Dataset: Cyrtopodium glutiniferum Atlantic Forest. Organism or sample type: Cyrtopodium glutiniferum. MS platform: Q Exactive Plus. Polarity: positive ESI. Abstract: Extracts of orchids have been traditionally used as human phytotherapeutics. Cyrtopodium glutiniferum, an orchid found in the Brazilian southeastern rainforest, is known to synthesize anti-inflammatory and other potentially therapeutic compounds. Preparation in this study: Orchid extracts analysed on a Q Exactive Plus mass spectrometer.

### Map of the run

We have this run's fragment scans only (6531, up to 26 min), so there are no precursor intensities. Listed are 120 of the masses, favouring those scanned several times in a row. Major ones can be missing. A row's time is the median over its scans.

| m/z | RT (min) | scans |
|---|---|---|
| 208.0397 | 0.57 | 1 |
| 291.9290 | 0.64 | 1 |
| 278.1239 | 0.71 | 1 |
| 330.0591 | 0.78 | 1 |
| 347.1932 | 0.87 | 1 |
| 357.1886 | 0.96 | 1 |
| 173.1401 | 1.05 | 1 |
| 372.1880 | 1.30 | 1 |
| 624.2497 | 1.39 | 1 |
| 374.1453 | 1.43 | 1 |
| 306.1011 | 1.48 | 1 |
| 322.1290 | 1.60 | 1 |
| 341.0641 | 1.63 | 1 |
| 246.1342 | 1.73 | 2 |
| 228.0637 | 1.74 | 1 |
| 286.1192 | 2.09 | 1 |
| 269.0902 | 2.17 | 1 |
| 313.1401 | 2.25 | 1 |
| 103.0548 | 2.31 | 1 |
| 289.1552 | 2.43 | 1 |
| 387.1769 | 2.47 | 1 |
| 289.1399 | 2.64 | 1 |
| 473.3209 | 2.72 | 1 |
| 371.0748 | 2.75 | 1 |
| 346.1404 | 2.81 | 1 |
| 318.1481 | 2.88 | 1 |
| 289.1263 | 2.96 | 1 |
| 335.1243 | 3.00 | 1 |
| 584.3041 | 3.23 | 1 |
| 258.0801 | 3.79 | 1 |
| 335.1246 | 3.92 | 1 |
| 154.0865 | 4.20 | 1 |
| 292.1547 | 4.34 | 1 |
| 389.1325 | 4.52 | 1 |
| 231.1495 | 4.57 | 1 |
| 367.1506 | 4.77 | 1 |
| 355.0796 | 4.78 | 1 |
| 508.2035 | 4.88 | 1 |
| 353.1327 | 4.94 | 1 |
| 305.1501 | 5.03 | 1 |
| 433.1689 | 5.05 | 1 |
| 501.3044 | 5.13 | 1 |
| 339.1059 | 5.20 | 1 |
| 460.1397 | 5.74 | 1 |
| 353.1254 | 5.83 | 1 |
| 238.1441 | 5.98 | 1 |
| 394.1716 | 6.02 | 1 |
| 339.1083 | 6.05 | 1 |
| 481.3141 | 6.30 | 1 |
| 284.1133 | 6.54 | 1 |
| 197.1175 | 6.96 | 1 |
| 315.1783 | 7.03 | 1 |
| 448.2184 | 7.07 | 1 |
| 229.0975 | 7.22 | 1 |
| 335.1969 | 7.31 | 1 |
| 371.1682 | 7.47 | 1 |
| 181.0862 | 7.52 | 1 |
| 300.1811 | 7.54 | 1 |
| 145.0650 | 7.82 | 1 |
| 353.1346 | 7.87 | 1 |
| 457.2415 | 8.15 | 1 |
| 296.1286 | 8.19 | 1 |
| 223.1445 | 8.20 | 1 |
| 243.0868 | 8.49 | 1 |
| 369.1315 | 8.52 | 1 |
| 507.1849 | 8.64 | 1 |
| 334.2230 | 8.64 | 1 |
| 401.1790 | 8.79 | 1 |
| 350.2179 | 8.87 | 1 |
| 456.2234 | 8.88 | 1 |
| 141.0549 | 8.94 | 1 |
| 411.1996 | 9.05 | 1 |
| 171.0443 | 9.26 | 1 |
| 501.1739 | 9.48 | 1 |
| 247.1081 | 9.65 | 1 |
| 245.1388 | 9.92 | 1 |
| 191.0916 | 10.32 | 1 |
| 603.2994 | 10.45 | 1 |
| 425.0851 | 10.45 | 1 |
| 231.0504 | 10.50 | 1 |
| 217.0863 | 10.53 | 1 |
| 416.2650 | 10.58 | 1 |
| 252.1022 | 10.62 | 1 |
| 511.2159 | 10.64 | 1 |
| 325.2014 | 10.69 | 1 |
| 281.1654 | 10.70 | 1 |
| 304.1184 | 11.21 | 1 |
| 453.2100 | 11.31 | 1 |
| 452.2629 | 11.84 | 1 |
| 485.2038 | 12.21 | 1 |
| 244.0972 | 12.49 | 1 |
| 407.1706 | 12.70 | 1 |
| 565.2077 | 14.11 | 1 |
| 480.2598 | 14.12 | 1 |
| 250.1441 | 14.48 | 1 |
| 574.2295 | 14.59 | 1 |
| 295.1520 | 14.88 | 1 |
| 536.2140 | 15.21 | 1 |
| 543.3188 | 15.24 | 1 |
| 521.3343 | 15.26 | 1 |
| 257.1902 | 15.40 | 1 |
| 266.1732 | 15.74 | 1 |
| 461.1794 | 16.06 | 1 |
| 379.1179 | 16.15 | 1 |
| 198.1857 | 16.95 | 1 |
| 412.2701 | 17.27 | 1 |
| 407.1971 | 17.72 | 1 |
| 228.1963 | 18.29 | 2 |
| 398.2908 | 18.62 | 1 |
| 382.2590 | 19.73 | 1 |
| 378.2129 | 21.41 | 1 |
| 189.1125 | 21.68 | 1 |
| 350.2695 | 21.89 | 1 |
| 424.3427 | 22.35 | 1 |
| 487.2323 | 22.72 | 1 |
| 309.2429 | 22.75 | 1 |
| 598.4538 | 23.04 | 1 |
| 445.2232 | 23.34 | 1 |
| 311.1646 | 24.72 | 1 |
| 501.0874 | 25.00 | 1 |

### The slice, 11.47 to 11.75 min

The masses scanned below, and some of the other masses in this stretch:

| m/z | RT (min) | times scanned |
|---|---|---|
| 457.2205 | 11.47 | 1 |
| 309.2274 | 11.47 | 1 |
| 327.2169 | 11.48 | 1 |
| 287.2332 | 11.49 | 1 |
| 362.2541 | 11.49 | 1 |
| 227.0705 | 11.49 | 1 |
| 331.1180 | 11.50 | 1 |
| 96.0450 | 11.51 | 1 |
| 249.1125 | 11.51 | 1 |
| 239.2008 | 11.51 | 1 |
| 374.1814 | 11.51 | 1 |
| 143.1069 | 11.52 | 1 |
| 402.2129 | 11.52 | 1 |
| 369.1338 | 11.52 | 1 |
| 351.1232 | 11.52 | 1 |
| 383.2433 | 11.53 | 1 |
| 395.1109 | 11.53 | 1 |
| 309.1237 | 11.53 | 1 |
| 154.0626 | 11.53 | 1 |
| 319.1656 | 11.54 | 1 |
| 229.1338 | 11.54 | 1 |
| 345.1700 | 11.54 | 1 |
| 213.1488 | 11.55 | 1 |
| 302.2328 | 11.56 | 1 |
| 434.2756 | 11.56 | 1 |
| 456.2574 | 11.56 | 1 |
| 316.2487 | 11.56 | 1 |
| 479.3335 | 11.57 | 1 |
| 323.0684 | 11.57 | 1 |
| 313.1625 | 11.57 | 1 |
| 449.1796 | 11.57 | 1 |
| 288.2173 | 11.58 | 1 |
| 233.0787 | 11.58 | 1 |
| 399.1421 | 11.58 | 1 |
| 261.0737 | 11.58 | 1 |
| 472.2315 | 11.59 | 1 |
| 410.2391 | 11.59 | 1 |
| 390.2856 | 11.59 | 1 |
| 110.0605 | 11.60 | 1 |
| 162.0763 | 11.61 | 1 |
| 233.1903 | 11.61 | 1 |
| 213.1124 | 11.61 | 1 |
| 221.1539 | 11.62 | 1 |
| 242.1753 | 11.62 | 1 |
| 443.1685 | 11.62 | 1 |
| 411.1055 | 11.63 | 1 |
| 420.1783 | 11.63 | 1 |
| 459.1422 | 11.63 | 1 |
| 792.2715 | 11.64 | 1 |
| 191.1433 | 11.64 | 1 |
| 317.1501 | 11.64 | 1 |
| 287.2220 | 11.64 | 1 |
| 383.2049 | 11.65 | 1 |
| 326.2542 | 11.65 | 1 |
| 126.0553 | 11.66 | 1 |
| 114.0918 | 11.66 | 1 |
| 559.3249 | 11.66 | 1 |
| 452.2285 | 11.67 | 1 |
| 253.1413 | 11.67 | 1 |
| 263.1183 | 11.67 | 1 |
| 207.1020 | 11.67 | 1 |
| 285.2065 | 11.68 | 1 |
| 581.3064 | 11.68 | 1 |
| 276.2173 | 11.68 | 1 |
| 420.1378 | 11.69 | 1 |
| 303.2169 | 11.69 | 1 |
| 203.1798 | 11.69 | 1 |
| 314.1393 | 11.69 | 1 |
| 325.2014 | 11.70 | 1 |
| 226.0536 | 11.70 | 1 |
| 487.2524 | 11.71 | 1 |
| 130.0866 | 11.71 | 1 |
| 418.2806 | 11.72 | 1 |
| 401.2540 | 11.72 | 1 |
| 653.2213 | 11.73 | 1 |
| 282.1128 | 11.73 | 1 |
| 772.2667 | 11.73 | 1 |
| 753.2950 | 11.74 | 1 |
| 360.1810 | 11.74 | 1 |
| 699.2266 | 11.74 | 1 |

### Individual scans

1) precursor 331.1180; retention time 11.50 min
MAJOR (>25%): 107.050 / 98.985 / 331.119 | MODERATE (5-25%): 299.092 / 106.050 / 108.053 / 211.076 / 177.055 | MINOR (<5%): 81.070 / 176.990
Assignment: Likely formula C18H18O6 ([M+H]+, ion C18H19O6+). A better scan would help confirm this. Estimated probability 0.72.
Fragment ions:
- 81.070 C6H9+
- 107.050 C7H7O+
- 177.055 C10H9O3+ loss of C8H10O3
- 211.076 C14H11O2+ loss of C4H8O4
- 299.092 C17H15O5+ loss of CH4O
- 331.119 C18H19O6+ (precursor)

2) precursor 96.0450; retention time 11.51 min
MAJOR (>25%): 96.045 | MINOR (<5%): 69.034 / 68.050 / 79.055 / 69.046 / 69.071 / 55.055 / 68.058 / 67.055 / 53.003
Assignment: Best ion formula, uncertain: C5H6NO+. Estimated probability 0.57.
Fragment ions:
- 53.003 C3HO+ loss of C2H5N
- 68.050 C4H6N+ loss of CO
- 69.034 C4H5O+ loss of HCN
- 96.045 C5H6NO+ (precursor)

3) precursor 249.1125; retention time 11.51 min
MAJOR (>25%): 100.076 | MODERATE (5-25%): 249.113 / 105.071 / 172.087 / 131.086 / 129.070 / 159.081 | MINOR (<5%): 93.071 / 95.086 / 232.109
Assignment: The ion is C14H17O4+. Some main peaks are unassigned, so the spectrum may be mixed.

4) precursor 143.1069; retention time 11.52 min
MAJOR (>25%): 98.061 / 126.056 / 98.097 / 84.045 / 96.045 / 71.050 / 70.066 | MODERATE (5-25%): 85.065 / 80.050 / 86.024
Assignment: Small ions: 98.097 C6H12N+, 98.061 C5H8NO+, 85.065 C5H9O+, 84.045 C4H6NO+, 71.050 C4H7O+. No confident formula. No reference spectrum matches.

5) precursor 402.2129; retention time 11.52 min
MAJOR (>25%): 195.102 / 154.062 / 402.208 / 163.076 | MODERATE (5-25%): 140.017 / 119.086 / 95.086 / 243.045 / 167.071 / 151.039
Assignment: Likely formula C19H28O8 ([M+NH4]+, ion C19H32NO8+). Estimated probability 0.76.
Fragment ions:
- 95.086 C7H11+
- 119.086 C9H11+
- 151.039 C8H7O3+
- 163.076 C10H11O2+
- 167.071 C9H11O3+
- 195.102 C11H15O3+

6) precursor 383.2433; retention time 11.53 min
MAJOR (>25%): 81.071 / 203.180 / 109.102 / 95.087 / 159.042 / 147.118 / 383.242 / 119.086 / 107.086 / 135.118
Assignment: Neutral losses: C6H12O6 to 203.180. Tentative formulas, best first: C21H35O6+, score 0.80. If C21H35O6+: fragment formulas: 203.180 C15H23+, 147.118 C11H15+, 135.118 C10H15+, 119.086 C9H11+, 109.102 C8H13+, 107.086 C8H11+, 95.087 C7H11+, 81.071 C6H9+. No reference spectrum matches. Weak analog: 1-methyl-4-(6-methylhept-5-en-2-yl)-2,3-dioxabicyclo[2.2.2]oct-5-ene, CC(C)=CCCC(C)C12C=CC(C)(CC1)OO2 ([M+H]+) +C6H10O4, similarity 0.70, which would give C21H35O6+.

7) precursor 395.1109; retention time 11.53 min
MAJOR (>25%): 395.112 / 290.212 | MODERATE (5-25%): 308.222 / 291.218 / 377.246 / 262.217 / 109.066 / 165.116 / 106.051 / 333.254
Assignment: The ion is C17H24KO8+. Another ion of the same compound would help confirm this.

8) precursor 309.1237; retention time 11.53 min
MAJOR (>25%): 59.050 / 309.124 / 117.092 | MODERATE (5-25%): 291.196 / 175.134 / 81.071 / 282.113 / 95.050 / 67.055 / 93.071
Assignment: Small ions: 117.092 C6H13O2+, 95.050 C6H7O+, 93.071 C7H9+, 81.071 C6H9+. No confident formula. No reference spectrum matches.

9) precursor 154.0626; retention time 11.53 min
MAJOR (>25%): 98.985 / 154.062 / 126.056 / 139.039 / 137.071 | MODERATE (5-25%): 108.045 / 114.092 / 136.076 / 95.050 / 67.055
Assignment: Small ions: 139.039 C7H7O3+, 126.056 C6H8NO2+, 108.045 C6H6NO+, 95.050 C6H7O+. No confident formula. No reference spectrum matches.

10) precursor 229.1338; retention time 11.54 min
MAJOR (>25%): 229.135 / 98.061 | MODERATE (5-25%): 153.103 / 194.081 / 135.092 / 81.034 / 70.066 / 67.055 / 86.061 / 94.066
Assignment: Likely formula C14H16N2O ([M+H]+, ion C14H17N2O+). Estimated probability 0.78.
Fragment ions:
- 67.055 C5H7+ loss of C9H10N2O
- 70.066 C4H8N+ loss of C10H9NO
- 81.034 C5H5O+ loss of C9H12N2
- 86.061 C4H8NO+ loss of C10H9N
- 94.066 C6H8N+ loss of C8H9NO
- 98.061 C5H8NO+ loss of C9H9N
- 135.092 C8H11N2+ loss of C6H6O
- 153.103 C8H13N2O+ loss of C6H4
- 229.135 C14H17N2O+ (precursor)

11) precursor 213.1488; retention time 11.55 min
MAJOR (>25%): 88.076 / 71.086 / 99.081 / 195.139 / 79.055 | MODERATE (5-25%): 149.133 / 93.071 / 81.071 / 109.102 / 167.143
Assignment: Likely formula C12H20O3 ([M+H]+, ion C12H21O3+). Estimated probability 0.87.
Fragment ions:
- 71.086 C5H11+ loss of C7H10O3
- 79.055 C6H7+ loss of C6H14O3
- 81.071 C6H9+ loss of C6H12O3
- 93.071 C7H9+ loss of C5H12O3
- 99.081 C6H11O+ loss of C6H10O2
- 109.102 C8H13+ loss of C4H8O3
- 149.133 C11H17+ loss of CH2O2 + H2O
- 167.143 C11H19O+ loss of CH2O2
- 195.139 C12H19O2+ loss of H2O

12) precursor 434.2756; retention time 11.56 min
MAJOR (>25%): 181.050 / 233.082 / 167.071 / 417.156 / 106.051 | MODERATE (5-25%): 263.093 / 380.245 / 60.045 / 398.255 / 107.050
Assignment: Best ion formula, uncertain: C21H40NO8+. Estimated probability 0.64.
Fragment ions:
- 60.045 C2H6NO+
- 106.051 C3H8NO3+
- 107.050 C7H7O+
- 167.071 C9H11O3+
- 181.050 C9H9O4+
- 233.082 C13H13O4+
- 380.245 C21H34NO5+ loss of 3 H2O
- 398.255 C21H36NO6+ loss of 2 H2O

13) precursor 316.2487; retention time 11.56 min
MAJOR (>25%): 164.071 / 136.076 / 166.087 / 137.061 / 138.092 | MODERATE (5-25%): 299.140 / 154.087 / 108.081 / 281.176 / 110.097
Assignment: Best ion formula, uncertain: C17H34NO4+. This spectrum alone may not be enough to confirm it. Estimated probability 0.63.
Fragment ions:
- 137.061 C8H9O2+
- 154.087 C8H12NO2+
- 166.087 C9H12NO2+

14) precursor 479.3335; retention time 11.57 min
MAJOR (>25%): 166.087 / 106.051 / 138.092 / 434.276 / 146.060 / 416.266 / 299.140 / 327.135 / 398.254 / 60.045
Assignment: Neutral losses: C2H7N to 434.276. Small ions: 146.060 C9H8NO+, 138.092 C8H12NO+, 106.051 C3H8NO3+. Tentative formulas, best first: C23H47N2O8+, score 0.24. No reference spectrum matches.

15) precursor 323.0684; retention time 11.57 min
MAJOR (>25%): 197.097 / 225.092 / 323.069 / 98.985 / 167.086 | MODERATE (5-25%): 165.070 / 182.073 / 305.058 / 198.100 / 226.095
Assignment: Best ion formula, uncertain: C15H16O6P+. Estimated probability 0.79.
Fragment ions:
- 98.985 H4O4P+
- 165.070 C13H9+ loss of C2H7O6P
- 167.086 C13H11+ loss of C2H5O6P
- 182.073 C13H10O+•
- 197.097 C14H13O+ loss of CH3O5P
- 225.092 C15H13O2+ loss of H3PO4
- 305.058 C15H14O5P+ loss of H2O
- 323.069 C15H16O6P+ (precursor)

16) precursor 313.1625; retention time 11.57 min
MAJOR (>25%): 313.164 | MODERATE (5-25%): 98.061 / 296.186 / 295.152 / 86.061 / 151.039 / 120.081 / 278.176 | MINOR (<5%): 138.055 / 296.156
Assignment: Neutral losses: H2O to 295.152. Small ions: 138.055 C7H8NO2+, 120.081 C8H10N+, 98.061 C5H8NO+, 86.061 C4H8NO+. No confident formula. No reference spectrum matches.

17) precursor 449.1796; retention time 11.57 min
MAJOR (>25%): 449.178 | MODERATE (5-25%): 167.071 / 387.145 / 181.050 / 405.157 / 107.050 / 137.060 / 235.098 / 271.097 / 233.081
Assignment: Small ions: 107.050 C7H7O+. No confident formula. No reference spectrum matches.

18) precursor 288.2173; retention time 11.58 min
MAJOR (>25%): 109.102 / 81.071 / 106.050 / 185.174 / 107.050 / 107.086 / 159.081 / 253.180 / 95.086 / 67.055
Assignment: Best ion formula, uncertain: C15H30NO4+. Estimated probability 0.84.
Fragment ions:
- 67.055 C5H7+
- 81.071 C6H9+
- 95.086 C7H11+ loss of C8H19NO4
- 107.050 C7H7O+
- 107.086 C8H11+
- 109.102 C8H13+ loss of C7H17NO4
- 253.180 C15H25O3+ loss of H2O + NH3

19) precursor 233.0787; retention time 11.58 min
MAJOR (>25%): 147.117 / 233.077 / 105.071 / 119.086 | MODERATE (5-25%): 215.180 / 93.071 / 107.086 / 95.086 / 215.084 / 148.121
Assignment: Best ion formula, uncertain: C11H14NaO4+. Another ion of the same compound would help confirm this.

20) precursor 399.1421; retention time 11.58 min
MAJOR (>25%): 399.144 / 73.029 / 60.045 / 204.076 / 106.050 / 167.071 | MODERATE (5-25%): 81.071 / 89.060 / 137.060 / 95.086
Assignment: Likely formula C20H24O7 ([M+Na]+, ion C20H24NaO7+). Estimated probability 0.82.
Fragment ions:
- 73.029 C3H5O2+
- 81.071 C6H9+
- 89.060 C4H9O2+
- 95.086 C7H11+
- 137.060 C8H9O2+
- 167.071 C9H11O3+
- 204.076 C10H13NaO3+•
- 399.144 C20H24NaO7+ (precursor)

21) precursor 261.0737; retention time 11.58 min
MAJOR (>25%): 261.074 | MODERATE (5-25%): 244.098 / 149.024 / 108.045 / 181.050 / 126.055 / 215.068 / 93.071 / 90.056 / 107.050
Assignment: Best ion formula, uncertain: C12H14NaO5+. Possibly formed in the source. Estimated probability 0.65.
Fragment ions:
- 93.071 C7H9+ loss of C5H5NaO5
- 107.050 C7H7O+ loss of C5H7NaO4
- 149.024 C8H5O3+ loss of C4H9NaO2
- 181.050 C9H9O4+ loss of C3H5NaO
- 261.074 C12H14NaO5+ (precursor)

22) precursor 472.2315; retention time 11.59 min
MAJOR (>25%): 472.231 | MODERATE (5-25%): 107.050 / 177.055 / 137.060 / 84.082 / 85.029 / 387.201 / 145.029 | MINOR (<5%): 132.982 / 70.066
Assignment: Best ion formula, uncertain: C21H39KNO8+. Another ion of the same compound would help confirm this. Estimated probability 0.60.
Fragment ions:
- 70.066 C4H8N+
- 84.082 C5H10N+
- 85.029 C4H5O2+
- 107.050 C7H7O+
- 137.060 C8H9O2+
- 145.029 C9H5O2+
- 177.055 C10H9O3+
- 472.231 C21H39KNO8+ (precursor)

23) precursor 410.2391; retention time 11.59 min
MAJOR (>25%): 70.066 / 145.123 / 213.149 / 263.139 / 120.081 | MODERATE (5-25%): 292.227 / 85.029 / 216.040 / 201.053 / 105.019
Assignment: Best ion formula, uncertain: C18H36NO9+. Estimated probability 0.88.
Fragment ions:
- 85.029 C4H5O2+
- 105.019 C3H5O4+
- 145.123 C8H17O2+
- 213.149 C12H21O3+ loss of C6H15NO6

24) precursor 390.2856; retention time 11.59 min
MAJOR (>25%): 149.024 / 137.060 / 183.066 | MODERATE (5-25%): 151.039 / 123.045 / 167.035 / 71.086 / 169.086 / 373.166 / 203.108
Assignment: Best ion formula, uncertain: C20H40NO6+. This spectrum alone may not be enough to confirm it. Estimated probability 0.65.
Fragment ions:
- 71.086 C5H11+
- 123.045 C7H7O2+
- 137.060 C8H9O2+
- 149.024 C8H5O3+
- 151.039 C8H7O3+
- 167.035 C8H7O4+
- 169.086 C9H13O3+
- 183.066 C9H11O4+
- 203.108 C13H15O2+

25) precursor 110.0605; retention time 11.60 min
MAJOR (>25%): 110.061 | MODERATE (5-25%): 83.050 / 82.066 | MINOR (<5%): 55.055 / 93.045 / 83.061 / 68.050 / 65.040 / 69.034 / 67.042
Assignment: The ion is C6H8NO+. Estimated probability 0.95.
Fragment ions:
- 55.055 C4H7+ loss of C2HNO
- 65.040 C5H5+ loss of CH3NO
- 68.050 C4H6N+ loss of C2H2O
- 69.034 C4H5O+ loss of C2H3N
- 82.066 C5H8N+ loss of CO
- 83.050 C5H7O+ loss of HCN
- 110.061 C6H8NO+ (precursor)

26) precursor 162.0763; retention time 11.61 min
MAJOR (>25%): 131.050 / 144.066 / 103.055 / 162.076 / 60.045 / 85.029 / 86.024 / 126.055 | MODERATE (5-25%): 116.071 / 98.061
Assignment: The ion is C6H12NO4+. Estimated probability 1.00.
Possible structures (probability):
- 2-amino-3,4,5,6-tetrahydroxyhexanal, NC(C=O)C(O)C(O)C(O)CO as [M+H-H2O]+ 0.11
- Glucosamine, NC1C(O)OC(CO)C(O)C1O as [M+H-H2O]+ 0.05
- 3-amino-2,3-dideoxy-scyllo-inosose, NC1CC(=O)C(O)C(O)C1O as [M+H]+ 0.03
- other 0.81
Fragment ions:
- 60.045 C2H6NO+ loss of C4H6O3
- 85.029 C4H5O2+ loss of C2H7NO2
- 86.024 C3H4NO2+ loss of C3H8O2
- 98.061 C5H8NO+ loss of CH2O2 + H2O
- 116.071 C5H10NO2+ loss of CH2O2
- 126.055 C6H8NO2+ loss of 2 H2O
- 144.066 C6H10NO3+ loss of H2O
- 162.076 C6H12NO4+ (precursor)

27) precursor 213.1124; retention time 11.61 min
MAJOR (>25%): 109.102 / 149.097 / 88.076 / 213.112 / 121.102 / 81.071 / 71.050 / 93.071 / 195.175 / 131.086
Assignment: Neutral losses: CH2O2 + H2O to 149.097, C5H8O4 to 81.071. Small ions: 149.097 C10H13O+, 121.102 C9H13+, 109.102 C8H13+, 93.071 C7H9+, 88.076 C4H10NO+, 81.071 C6H9+. No confident formula. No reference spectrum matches.

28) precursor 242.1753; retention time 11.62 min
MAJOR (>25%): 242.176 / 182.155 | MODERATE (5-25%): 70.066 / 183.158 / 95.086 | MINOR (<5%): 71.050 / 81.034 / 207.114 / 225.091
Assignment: Likely formula C13H23NO3 ([M+H]+, ion C13H24NO3+). Estimated probability 0.74.
Fragment ions:
- 70.066 C4H8N+ loss of C9H16O3
- 71.050 C4H7O+ loss of C9H17NO2
- 81.034 C5H5O+ loss of C8H19NO2
- 95.086 C7H11+ loss of C6H13NO3
- 182.155 C11H20NO+ loss of C2H4O2
- 242.176 C13H24NO3+ (precursor)

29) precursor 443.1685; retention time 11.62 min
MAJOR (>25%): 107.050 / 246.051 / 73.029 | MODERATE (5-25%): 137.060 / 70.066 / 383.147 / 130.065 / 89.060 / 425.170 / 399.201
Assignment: Small ions: 130.065 C9H8N+, 107.050 C7H7O+, 89.060 C4H9O2+, 73.029 C3H5O2+, 70.066 C4H8N+. No confident formula. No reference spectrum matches.

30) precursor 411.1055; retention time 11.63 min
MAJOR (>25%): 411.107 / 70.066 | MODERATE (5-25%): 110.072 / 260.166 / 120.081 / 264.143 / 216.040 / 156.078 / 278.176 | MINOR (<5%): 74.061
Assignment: Small ions: 156.078 C6H10N3O2+, 120.081 C8H10N+, 110.072 C5H8N3+, 74.061 C3H8NO+. No confident formula. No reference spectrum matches.

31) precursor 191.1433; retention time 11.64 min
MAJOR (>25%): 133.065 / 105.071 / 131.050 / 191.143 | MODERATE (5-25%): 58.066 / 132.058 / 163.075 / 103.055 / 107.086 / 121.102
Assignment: The ion is C13H19O+. Estimated probability 1.00.
Fragment ions:
- 103.055 C8H7+ loss of C5H12O
- 105.071 C8H9+ loss of C5H10O
- 107.086 C8H11+ loss of C5H8O
- 121.102 C9H13+ loss of C4H6O
- 133.065 C9H9O+ loss of C4H10
- 191.143 C13H19O+ (precursor)

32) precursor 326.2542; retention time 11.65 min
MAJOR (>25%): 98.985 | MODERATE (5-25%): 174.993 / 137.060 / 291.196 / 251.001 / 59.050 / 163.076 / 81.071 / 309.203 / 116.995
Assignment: Small ions: 81.071 C6H9+. No confident formula. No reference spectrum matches.

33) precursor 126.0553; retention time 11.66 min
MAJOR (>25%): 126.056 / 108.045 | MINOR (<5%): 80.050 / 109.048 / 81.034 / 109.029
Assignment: Likely formula C6H7NO2 ([M+H]+, ion C6H8NO2+). Estimated probability 0.99.
Possible structures for C6H7NO2 [M+H]+ (probability):
- 4-iminocyclohexa-1,5-diene-1,3-diol, N=C1C=CC(O)=CC1O 0.12
- 4-Aminocatechol, Nc1ccc(O)c(O)c1 0.11
- 2-aminobenzene-1,3-diol, Nc1c(O)cccc1O 0.07
- 3-aminobenzene-1,2-diol, Nc1cccc(O)c1O 0.05
- aminohydroquinone, Nc1cc(O)ccc1O 0.04
- other 0.61
Fragment ions:
- 80.050 C5H6N+ loss of CH2O2
- 81.034 C5H5O+ loss of CH3NO
- 108.045 C6H6NO+ loss of H2O
- 109.029 C6H5O2+ loss of NH3
- 126.056 C6H8NO2+ (precursor)

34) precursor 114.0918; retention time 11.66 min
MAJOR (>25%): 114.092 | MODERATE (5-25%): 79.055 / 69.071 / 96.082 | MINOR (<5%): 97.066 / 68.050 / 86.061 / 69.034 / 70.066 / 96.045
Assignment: The ion is C6H12NO+. Estimated probability 1.00.
Fragment ions:
- 68.050 C4H6N+ loss of C2H6O
- 69.034 C4H5O+ loss of C2H7N
- 69.071 C5H9+ loss of CH3NO
- 70.066 C4H8N+ loss of C2H4O
- 79.055 C6H7+ loss of H2O + NH3
- 86.061 C4H8NO+ loss of C2H4
- 96.082 C6H10N+ loss of H2O
- 97.066 C6H9O+ loss of NH3
- 114.092 C6H12NO+ (precursor)

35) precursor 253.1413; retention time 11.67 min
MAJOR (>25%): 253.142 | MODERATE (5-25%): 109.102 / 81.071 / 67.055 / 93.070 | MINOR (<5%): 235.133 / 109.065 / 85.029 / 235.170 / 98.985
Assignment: Best ion formula, uncertain: C12H22NaO4+. This spectrum alone may not be enough to confirm it. Estimated probability 0.76.
Fragment ions:
- 67.055 C5H7+ loss of C7H15NaO4
- 81.071 C6H9+ loss of C6H13NaO4
- 85.029 C4H5O2+ loss of C8H17NaO2
- 93.070 C7H9+
- 109.065 C7H9O+
- 109.102 C8H13+ loss of C4H9NaO4
- 253.142 C12H22NaO4+ (precursor)

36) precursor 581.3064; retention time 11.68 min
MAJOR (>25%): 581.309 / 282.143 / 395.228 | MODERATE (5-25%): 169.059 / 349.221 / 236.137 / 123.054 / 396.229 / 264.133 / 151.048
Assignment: Likely formula C28H42N6O6 ([M+Na]+, ion C28H42N6NaO6+). Another ion of the same compound would help confirm this. Estimated probability 0.92.
Fragment ions:
- 123.054 C4H8N2NaO+
- 151.048 C5H8N2NaO2+
- 169.059 C5H10N2NaO3+
- 264.133 C11H19N3NaO3+
- 349.221 C13H29N6O5+
- 395.228 C17H32N4NaO5+ loss of C11H10N2O
- 581.309 C28H42N6NaO6+ (precursor)

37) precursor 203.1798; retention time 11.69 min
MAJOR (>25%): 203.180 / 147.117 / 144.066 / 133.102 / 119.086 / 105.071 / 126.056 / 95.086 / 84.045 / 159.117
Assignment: The ion is C15H23+. Estimated probability 1.00.
Possible structures for C15H24O [M+H-H2O]+ (probability):
- b-Caryophyllene oxide, C=C1CCC2OC2(C)CCC2C1CC2(C)C 0.09
- C=C1CCC(C(C)C)=CC2C1CCC2(C)O 0.03
- other 0.88
Fragment ions:
- 95.086 C7H11+ loss of C8H12
- 105.071 C8H9+ loss of C7H14
- 119.086 C9H11+ loss of C6H12
- 133.102 C10H13+ loss of C5H10
- 147.117 C11H15+ loss of C4H8
- 159.117 C12H15+ loss of C3H8
- 203.180 C15H23+ (precursor)

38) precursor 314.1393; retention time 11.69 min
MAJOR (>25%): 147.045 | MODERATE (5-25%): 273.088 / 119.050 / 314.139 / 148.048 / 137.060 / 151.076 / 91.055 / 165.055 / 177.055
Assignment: The ion is C18H20NO4+. Estimated probability 0.99.
Fragment ions:
- 91.055 C7H7+
- 119.050 C8H7O+ loss of C10H13NO3
- 137.060 C8H9O2+ loss of C10H11NO2
- 147.045 C9H7O2+ loss of C9H13NO2
- 151.076 C9H11O2+ loss of C9H9NO2
- 165.055 C9H9O3+ loss of C9H11NO
- 177.055 C10H9O3+ loss of C8H11NO
- 314.139 C18H20NO4+ (precursor)

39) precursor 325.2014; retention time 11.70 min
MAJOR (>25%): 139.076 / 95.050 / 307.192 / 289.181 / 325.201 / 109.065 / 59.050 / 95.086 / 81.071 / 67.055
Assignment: Best ion formula, uncertain: C18H29O5+. Estimated probability 0.89.
Fragment ions:
- 59.050 C3H7O+
- 67.055 C5H7+
- 81.071 C6H9+
- 95.050 C6H7O+
- 95.086 C7H11+
- 109.065 C7H9O+
- 139.076 C8H11O2+ loss of C10H18O3
- 289.181 C18H25O3+ loss of 2 H2O
- 307.192 C18H27O4+ loss of H2O
- 325.201 C18H29O5+ (precursor)

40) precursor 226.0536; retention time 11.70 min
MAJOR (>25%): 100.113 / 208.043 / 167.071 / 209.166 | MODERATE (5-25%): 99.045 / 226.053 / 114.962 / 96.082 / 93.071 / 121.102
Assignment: Neutral losses: H2O to 208.043. Small ions: 99.045 C5H7O2+, 93.071 C7H9+. No confident formula. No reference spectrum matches.

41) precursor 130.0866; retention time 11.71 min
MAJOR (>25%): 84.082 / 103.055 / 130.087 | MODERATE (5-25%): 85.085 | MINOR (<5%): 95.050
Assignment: Likely formula C6H11NO2 ([M+H]+, ion C6H12NO2+). Estimated probability 0.91.
Fragment ions:
- 84.082 C5H10N+ loss of CH2O2
- 95.050 C6H7O+ loss of H2O + NH3
- 130.087 C6H12NO2+ (precursor)

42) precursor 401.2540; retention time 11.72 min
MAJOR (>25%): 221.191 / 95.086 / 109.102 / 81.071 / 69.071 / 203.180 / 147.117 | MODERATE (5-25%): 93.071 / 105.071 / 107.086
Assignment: Likely formula C21H36O7 ([M+H]+, ion C21H37O7+). Estimated probability 0.87.
Fragment ions:
- 69.071 C5H9+
- 81.071 C6H9+
- 93.071 C7H9+
- 95.086 C7H11+
- 105.071 C8H9+
- 107.086 C8H11+
- 109.102 C8H13+
- 147.117 C11H15+
- 203.180 C15H23+ loss of C6H14O7
- 221.191 C15H25O+ loss of C6H12O6

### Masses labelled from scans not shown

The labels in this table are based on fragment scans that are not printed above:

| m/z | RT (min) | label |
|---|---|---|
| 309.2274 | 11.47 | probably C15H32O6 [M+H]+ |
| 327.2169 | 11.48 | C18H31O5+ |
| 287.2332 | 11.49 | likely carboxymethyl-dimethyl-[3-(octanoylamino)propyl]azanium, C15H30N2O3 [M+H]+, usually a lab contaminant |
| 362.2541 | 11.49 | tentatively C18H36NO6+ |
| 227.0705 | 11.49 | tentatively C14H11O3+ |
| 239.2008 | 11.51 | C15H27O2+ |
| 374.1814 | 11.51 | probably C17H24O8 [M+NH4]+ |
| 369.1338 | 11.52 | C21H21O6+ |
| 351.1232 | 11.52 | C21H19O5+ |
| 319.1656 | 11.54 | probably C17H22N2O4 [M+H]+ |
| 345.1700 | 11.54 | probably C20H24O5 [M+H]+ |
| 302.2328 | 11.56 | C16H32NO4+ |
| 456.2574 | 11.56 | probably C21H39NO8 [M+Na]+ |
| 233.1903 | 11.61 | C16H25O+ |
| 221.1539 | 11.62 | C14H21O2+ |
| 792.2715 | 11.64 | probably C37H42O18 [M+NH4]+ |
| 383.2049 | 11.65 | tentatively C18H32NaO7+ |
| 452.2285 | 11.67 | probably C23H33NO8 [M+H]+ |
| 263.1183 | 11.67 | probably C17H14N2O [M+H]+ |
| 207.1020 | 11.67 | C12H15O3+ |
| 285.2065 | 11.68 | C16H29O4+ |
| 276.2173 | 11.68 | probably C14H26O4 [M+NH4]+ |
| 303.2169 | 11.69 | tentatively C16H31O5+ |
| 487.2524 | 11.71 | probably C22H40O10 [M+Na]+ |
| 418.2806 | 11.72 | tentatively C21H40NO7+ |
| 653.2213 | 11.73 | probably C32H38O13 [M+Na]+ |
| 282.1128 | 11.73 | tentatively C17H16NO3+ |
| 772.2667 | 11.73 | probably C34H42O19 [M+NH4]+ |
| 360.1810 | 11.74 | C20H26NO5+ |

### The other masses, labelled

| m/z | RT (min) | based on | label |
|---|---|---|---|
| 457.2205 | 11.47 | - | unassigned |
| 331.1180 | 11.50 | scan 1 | probably C18H18O6 [M+H]+ |
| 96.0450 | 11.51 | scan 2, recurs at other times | tentatively C5H6NO+ (perhaps background, or a peak's tail) |
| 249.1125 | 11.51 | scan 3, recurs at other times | probably C14H17O4+ (the spectrum may be mixed) (perhaps background, or a peak's tail) |
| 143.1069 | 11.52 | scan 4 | unassigned |
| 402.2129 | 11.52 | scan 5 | probably C19H28O8 [M+NH4]+ |
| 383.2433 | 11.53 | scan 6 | unassigned |
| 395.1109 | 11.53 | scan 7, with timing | probably [M+K]+ of the molecule that gives 374.1814 (C17H24O8) |
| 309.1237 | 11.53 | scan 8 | unassigned |
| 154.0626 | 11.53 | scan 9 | unassigned |
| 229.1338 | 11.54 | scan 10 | probably C14H16N2O [M+H]+ |
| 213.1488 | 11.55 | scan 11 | probably C12H20O3 [M+H]+ |
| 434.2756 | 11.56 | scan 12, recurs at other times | tentatively C21H40NO8+ (perhaps background, or a peak's tail) |
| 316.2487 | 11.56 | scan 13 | tentatively C17H34NO4+ |
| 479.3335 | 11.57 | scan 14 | unassigned |
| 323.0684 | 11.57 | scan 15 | tentatively C15H16O6P+ |
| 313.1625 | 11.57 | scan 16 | unassigned |
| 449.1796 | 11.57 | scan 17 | unassigned |
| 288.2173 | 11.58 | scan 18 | tentatively C15H30NO4+ |
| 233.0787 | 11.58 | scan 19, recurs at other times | tentatively C11H14NaO4+ (perhaps background, or a peak's tail) |
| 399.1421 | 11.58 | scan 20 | probably C20H24O7 [M+Na]+ |
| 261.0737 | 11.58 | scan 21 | tentatively C12H14NaO5+ |
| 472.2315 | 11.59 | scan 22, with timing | probably [M+K]+ of the molecule that gives 456.2574 (C21H39NO8) |
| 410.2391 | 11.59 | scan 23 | tentatively C18H36NO9+ |
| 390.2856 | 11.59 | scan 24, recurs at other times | tentatively C20H40NO6+ (perhaps background, or a peak's tail) |
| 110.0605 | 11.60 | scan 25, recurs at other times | C6H8NO+ (perhaps background, or a peak's tail) |
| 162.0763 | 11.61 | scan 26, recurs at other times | C6H12NO4+ (perhaps background, or a peak's tail) |
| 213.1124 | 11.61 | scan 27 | unassigned |
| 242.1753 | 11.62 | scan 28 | probably C13H23NO3 [M+H]+ |
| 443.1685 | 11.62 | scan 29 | unassigned |
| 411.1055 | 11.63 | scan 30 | unassigned |
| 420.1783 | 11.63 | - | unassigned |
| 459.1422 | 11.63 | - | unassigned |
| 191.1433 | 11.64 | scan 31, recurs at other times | C13H19O+ (perhaps background, or a peak's tail) |
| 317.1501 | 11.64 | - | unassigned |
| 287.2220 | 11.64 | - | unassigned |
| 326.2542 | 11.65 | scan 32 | unassigned |
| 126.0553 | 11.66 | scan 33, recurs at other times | probably C6H7NO2 [M+H]+ (perhaps background, or a peak's tail) |
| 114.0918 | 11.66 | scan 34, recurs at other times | C6H12NO+ (perhaps background, or a peak's tail) |
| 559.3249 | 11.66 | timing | probably [M+H]+ of the molecule that gives 581.3064 (C28H42N6O6) |
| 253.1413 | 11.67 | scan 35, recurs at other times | tentatively C12H22NaO4+ (perhaps background, or a peak's tail) |
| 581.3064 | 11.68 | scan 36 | probably C28H42N6O6 [M+Na]+ |
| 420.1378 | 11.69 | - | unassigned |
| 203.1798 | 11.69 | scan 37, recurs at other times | C15H23+ (perhaps background, or a peak's tail) |
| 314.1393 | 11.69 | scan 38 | C18H20NO4+ |
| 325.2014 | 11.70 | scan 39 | tentatively C18H29O5+ |
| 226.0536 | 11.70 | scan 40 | unassigned |
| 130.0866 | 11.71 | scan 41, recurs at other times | probably C6H11NO2 [M+H]+ (perhaps background, or a peak's tail) |
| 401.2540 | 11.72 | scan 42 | probably C21H36O7 [M+H]+ |
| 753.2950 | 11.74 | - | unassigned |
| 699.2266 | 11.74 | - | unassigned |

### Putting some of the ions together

- At 11.51 min, 2 masses probably come from one molecule, C17H24O8: 374.1814 [M+NH4]+ and 395.1109 [M+K]+.
- At 11.56 min, 2 masses probably come from one molecule, C21H39NO8: 456.2574 [M+Na]+ and 472.2315 [M+K]+.
- At 11.68 min, 2 masses probably come from one molecule, C28H42N6O6: 581.3064 [M+Na]+ and 559.3249 [M+H]+.